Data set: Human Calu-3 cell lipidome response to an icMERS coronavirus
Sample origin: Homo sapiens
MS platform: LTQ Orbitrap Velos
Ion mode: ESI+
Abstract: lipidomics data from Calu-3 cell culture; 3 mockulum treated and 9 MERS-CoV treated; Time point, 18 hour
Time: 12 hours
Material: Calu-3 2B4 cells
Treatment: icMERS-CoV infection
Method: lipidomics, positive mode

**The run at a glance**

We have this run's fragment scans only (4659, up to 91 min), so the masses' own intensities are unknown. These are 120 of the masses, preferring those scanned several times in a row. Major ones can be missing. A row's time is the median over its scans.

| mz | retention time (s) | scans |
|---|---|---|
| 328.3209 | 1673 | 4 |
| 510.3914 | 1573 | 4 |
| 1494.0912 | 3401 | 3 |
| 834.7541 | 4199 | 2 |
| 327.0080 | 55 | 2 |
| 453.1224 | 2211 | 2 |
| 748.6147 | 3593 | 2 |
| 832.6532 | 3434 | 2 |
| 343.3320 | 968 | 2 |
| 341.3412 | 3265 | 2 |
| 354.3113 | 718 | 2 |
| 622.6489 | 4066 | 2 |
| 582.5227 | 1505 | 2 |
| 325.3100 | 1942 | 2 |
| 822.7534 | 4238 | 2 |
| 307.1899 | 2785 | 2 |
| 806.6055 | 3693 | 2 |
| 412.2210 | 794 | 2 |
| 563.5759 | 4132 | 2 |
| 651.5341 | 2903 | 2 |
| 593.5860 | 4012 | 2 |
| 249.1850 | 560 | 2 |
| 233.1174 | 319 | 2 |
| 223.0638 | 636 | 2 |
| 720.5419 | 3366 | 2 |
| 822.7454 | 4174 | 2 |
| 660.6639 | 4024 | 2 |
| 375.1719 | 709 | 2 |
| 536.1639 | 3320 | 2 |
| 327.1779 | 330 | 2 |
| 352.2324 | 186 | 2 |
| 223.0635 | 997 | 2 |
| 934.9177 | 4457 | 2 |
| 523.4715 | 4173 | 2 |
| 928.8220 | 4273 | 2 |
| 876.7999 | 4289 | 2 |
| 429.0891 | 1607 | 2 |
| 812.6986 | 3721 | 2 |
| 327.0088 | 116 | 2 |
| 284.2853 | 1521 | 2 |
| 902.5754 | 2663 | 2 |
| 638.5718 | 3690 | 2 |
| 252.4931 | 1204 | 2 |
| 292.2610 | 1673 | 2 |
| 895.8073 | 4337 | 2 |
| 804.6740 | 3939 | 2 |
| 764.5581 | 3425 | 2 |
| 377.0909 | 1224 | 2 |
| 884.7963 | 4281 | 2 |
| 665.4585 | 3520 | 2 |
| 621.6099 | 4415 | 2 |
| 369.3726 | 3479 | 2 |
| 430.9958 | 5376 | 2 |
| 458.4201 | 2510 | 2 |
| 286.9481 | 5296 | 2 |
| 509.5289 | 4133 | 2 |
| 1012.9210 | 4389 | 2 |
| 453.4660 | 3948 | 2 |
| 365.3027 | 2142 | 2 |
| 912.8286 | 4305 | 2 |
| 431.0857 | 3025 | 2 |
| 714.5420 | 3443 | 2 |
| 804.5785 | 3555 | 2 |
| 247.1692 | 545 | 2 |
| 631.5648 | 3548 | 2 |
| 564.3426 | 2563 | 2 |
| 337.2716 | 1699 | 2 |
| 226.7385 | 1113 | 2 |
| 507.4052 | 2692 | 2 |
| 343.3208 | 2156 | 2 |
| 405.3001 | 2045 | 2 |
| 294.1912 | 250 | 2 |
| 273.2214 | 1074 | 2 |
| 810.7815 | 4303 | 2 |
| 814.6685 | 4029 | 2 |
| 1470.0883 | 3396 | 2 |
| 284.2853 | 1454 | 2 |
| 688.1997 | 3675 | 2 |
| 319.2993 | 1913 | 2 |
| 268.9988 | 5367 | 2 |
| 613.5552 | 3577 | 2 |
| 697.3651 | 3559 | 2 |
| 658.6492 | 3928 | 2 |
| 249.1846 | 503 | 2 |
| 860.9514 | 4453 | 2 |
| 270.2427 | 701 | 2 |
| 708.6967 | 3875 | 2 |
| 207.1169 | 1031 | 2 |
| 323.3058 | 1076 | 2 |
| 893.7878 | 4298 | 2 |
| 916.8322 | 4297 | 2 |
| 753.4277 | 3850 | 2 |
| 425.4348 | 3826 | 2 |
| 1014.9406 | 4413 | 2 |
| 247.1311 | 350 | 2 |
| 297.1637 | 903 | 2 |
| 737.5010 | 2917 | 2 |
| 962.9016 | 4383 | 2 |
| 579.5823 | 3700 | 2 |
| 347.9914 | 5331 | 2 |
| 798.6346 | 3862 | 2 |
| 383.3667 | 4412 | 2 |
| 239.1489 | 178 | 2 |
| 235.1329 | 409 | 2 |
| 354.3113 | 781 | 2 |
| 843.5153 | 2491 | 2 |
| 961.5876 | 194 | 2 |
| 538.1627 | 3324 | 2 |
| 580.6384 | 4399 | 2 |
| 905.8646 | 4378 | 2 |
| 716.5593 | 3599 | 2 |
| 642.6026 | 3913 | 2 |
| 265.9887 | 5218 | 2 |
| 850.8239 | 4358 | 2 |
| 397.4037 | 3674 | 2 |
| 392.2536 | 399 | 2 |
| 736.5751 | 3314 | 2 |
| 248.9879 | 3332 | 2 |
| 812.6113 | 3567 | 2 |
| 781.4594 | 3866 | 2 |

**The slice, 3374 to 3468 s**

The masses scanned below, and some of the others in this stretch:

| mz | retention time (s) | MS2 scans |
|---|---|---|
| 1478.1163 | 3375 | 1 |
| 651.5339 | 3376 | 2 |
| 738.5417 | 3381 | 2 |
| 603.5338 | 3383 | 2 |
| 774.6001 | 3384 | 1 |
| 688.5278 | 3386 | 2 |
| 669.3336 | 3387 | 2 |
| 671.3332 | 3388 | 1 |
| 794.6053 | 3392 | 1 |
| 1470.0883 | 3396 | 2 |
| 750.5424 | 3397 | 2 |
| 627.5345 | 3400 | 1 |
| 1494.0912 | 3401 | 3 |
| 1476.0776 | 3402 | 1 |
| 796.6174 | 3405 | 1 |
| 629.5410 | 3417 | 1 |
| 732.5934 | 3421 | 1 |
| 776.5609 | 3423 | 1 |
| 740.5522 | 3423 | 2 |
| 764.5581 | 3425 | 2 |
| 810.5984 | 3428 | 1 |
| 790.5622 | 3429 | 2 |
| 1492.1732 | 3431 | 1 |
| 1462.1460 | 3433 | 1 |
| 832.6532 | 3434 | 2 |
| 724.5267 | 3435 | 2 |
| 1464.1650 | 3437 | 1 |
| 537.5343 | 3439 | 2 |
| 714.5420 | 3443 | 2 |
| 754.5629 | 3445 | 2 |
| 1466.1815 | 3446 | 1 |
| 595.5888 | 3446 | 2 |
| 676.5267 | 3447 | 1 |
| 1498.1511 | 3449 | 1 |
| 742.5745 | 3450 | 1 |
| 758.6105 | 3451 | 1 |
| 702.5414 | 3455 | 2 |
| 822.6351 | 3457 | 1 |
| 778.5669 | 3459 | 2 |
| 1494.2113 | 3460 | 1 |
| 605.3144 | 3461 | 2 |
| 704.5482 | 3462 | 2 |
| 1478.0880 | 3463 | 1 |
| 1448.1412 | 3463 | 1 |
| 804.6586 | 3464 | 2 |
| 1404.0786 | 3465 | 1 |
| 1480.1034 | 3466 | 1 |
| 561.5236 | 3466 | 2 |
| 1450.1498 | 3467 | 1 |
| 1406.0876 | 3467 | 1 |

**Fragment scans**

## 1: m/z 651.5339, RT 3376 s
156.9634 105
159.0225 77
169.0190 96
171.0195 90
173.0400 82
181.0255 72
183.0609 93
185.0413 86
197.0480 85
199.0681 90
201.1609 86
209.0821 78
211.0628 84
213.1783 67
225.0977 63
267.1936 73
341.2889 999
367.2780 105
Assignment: Composition C43H71O4+; not identified further. A better scan would help confirm this. Much of the strong signal is not assigned to this ion.

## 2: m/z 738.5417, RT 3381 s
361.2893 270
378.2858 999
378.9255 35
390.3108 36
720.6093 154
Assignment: Composition C42H77NO7P+; not identified further. A better scan would help confirm this.

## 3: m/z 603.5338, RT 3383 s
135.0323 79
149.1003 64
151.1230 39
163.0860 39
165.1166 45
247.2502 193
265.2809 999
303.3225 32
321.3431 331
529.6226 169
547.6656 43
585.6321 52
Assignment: Composition C39H71O4+; not identified further. A better scan would help confirm this.

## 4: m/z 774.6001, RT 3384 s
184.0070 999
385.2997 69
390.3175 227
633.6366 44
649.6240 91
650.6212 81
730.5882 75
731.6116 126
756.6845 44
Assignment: Tentative composition C43H85NO8P+. A better scan would help confirm this. (p = 0.70).
Peaks: 390.3175 = C28H40N+

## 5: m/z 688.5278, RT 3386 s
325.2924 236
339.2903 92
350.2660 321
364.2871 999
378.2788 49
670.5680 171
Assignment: Composition C38H75NO7P+; not identified further. A better scan would help confirm this.

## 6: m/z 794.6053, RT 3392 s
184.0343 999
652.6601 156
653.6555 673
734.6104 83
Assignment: Tentative composition C46H85NO7P+. A better scan would help confirm this. Much of the strong signal is not assigned to this ion.

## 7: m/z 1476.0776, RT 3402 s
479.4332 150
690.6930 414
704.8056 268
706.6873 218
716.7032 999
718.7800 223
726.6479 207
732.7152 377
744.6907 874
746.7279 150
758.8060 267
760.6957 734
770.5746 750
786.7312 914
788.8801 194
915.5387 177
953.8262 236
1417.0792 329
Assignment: Tentative composition C84H153N2O14P2+. This ion alone may not settle the call. Much of the strong signal is not assigned to this ion.

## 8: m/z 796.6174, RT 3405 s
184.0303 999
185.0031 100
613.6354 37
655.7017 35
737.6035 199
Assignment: Tentative composition C46H87NO7P+. A better scan would help confirm this. (p = 0.63)

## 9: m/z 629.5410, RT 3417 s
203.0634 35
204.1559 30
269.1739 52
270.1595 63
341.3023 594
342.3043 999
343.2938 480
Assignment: Tentative composition C41H71O4+. What was isolated is the M+2 isotope of that ion.

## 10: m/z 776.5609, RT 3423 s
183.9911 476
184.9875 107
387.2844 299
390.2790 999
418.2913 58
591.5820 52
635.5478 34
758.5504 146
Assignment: Tentative composition C45H79NO7P+. A better scan would help confirm this. (p = 0.66).
Peaks: 184.9875 = C6H4NO4P+•; 390.2790 = C27H36NO+; 758.5504 = C45H77NO6P+ (H2O lost)

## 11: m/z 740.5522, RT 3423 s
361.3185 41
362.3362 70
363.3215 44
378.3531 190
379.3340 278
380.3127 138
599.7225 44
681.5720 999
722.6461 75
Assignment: Tentative composition C40H80NNaO7P+. A better scan would help confirm this.

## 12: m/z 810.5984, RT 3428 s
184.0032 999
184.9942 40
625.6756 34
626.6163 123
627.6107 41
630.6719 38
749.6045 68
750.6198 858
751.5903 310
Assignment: Probably PC 38:4, C46H84NO8P, as [M+H]+. (p = 0.71).
Peaks: 627.6107 = C43H79O2+; 751.5903 = C44H82NO6P+•

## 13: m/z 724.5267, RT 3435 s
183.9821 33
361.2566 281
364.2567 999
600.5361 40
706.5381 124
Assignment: Composition C41H75NO7P+; not identified further. A better scan would help confirm this. Much of the strong signal is not assigned to this ion.

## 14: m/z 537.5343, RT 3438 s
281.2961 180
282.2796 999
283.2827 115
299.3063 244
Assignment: [M+H]+ of C34H68N2O2; a weak lead is N-[2-(hexadecanoylamino)ethyl]hexadecanamide, CCCCCCCCCCCCCCCC(=O)NCCNC(=O)CCCCCCCCCCCCCCC or something close to it. (p = 0.68). Likely class: Fatty Acyls.
Peaks: 281.2961 = C18H37N2+; 282.2796 = C18H36NO+; 299.3063 = C18H39N2O+

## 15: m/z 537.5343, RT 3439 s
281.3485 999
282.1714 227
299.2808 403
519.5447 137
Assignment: Composition C34H69N2O2+; not identified further. A better scan would help confirm this. Much of the strong signal is not assigned to this ion.

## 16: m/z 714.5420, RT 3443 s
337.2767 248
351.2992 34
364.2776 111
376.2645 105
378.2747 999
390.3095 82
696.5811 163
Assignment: Tentative composition C40H77NO7P+.

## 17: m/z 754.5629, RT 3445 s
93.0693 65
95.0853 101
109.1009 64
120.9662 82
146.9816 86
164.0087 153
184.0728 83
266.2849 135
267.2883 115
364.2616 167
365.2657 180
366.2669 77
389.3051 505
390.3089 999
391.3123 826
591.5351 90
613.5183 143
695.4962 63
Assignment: Fragments with one fitting formula: 109.1009 C8H13+, 95.0853 C7H11+, 93.0693 C7H9+.

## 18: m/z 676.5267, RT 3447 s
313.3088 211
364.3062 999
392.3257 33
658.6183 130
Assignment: Composition C37H75NO7P+; not identified further. A better scan would help confirm this.

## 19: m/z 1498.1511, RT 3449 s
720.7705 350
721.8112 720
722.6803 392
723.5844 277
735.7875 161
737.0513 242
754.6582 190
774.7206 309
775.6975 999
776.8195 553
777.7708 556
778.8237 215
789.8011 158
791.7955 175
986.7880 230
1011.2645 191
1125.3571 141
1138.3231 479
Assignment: Tentative composition C82H164NO17P2+. What was isolated is the M+1 isotope of that ion.

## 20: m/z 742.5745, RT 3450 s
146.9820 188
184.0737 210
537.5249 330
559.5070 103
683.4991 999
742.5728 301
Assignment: Tentative composition C40H82NNaO7P+. (p = 0.71). Likely class: Glycerophospholipids.
Peaks: 146.9820 = C2H5NaO4P+; 537.5249 = C35H69O3+; 683.4991 = C37H73NaO7P+ (C3H9N lost); 742.5728 = C40H82NNaO7P+ precursor

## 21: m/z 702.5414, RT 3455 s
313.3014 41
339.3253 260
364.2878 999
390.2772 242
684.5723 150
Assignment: Likely formula C39H76NO7P ([M+H]+, ion C39H77NO7P+). (p = 0.92). Likely class: Glycerophospholipids. A better scan would help confirm this.
Peaks: 339.3253 = C22H43O2+; 390.2772 = C20H41NO4P+

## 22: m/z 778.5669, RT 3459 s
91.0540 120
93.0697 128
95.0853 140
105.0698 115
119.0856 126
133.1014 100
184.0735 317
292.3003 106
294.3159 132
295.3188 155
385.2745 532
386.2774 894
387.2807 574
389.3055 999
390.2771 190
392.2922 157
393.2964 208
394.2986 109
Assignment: Fragments with one fitting formula: 133.1014 C10H13+, 119.0856 C9H11+, 105.0698 C8H9+, 95.0853 C7H11+, 93.0697 C7H9+, 91.0540 C7H7+.

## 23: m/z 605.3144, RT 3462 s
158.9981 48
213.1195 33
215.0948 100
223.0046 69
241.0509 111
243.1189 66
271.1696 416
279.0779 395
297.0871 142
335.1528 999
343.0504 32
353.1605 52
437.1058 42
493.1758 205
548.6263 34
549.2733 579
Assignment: Composition C33H51O6P2+; not identified further. A better scan would help confirm this.

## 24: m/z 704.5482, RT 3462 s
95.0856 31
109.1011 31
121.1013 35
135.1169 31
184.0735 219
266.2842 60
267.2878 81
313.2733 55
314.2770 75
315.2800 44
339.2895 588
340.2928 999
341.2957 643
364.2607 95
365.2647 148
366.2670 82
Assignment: Tentative composition C39H77NO7P+. What was isolated is the M+2 isotope of that ion. (p = 0.62)

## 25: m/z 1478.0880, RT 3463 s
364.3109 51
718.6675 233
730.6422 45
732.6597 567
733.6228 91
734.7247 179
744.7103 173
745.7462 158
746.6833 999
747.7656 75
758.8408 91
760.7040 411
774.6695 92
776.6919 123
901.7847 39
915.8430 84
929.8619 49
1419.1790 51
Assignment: Tentative composition C82H156N2NaO14P2+. This ion alone may not settle the call. Much of the strong signal is not assigned to this ion.

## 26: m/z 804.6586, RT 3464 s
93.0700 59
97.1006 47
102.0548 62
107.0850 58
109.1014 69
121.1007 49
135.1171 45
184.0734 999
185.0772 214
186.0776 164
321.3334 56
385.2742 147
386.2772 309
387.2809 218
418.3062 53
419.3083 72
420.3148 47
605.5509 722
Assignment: Fragments with one fitting formula: 109.1014 C8H13+, 107.0850 C8H11+, 102.0548 C4H8NO2+, 93.0700 C7H9+.

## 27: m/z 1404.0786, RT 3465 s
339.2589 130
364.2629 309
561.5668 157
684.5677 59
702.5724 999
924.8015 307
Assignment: Composition C78H153N2O14P2+; not identified further. This ion alone may not settle the call. Much of the strong signal is not assigned to this ion.

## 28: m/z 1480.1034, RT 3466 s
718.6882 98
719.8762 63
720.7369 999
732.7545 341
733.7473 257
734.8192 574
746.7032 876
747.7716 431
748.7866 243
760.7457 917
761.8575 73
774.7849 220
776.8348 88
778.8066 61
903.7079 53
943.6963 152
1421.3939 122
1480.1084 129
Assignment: Tentative composition C84H157N2O14P2+. This ion alone may not settle the call. Much of the strong signal is not assigned to this ion.

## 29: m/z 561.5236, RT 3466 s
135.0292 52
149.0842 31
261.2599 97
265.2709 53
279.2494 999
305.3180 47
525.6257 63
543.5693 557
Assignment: Tentative composition C37H69O3+. A better scan would help confirm this. Much of the strong signal is not assigned to this ion.

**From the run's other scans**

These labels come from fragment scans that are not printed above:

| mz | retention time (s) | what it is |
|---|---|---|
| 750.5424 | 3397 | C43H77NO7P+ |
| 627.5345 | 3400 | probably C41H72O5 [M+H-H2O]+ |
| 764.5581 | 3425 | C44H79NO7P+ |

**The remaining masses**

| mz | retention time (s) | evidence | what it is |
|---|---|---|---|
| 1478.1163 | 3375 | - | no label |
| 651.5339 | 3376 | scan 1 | probably C43H71O4+ (the spectrum may be mixed) |
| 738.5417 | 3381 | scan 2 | probably C42H77NO7P+ |
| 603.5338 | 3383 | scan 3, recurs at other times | probably C39H71O4+ (perhaps background, or a peak's tail) |
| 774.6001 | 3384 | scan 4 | tentatively C43H85NO8P+ |
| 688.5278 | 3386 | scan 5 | probably C38H75NO7P+ |
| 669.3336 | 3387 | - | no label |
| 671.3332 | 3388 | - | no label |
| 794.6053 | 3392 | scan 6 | tentatively C46H85NO7P+ (the spectrum may be mixed) |
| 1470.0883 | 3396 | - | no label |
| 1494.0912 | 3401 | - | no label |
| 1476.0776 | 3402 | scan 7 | tentatively C84H153N2O14P2+ (the spectrum may be mixed) |
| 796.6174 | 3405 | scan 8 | tentatively C46H87NO7P+ |
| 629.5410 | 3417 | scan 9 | perhaps an isotope peak of C41H71O4+ |
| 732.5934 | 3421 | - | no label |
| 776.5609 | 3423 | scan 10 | tentatively C45H79NO7P+ |
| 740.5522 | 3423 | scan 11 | tentatively C40H80NNaO7P+ |
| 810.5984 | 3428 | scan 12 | likely PC 38:4, C46H84NO8P [M+H]+ |
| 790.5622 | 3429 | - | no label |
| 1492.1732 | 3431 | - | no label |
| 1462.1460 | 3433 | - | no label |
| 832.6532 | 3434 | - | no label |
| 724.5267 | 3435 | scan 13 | probably C41H75NO7P+ (the spectrum may be mixed) |
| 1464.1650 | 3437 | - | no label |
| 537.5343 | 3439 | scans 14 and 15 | tentatively N-[2-(hexadecanoylamino)ethyl]hexadecanamide or an isomer, C34H68N2O2 [M+H]+, usually a lab contaminant |
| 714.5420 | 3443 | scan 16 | tentatively C40H77NO7P+ |
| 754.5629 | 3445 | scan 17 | no label |
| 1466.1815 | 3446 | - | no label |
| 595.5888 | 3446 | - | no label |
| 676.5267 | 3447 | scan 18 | probably C37H75NO7P+ |
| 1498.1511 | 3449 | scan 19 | perhaps an isotope peak of C82H164NO17P2+ |
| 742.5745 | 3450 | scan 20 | tentatively C40H82NNaO7P+ |
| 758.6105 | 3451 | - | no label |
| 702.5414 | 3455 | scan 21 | probably C39H76NO7P [M+H]+ |
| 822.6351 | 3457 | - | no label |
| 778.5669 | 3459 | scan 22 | no label |
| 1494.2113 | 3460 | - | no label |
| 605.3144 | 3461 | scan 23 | probably C33H51O6P2+ |
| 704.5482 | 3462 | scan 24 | perhaps an isotope peak of C39H77NO7P+ |
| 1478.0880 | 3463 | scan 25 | tentatively C82H156N2NaO14P2+ (the spectrum may be mixed) |
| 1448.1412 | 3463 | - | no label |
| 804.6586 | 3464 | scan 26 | no label |
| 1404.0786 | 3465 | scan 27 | probably C78H153N2O14P2+ (the spectrum may be mixed) |
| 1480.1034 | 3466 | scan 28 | tentatively C84H157N2O14P2+ (the spectrum may be mixed) |
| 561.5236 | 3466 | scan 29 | tentatively C37H69O3+ (the spectrum may be mixed) |
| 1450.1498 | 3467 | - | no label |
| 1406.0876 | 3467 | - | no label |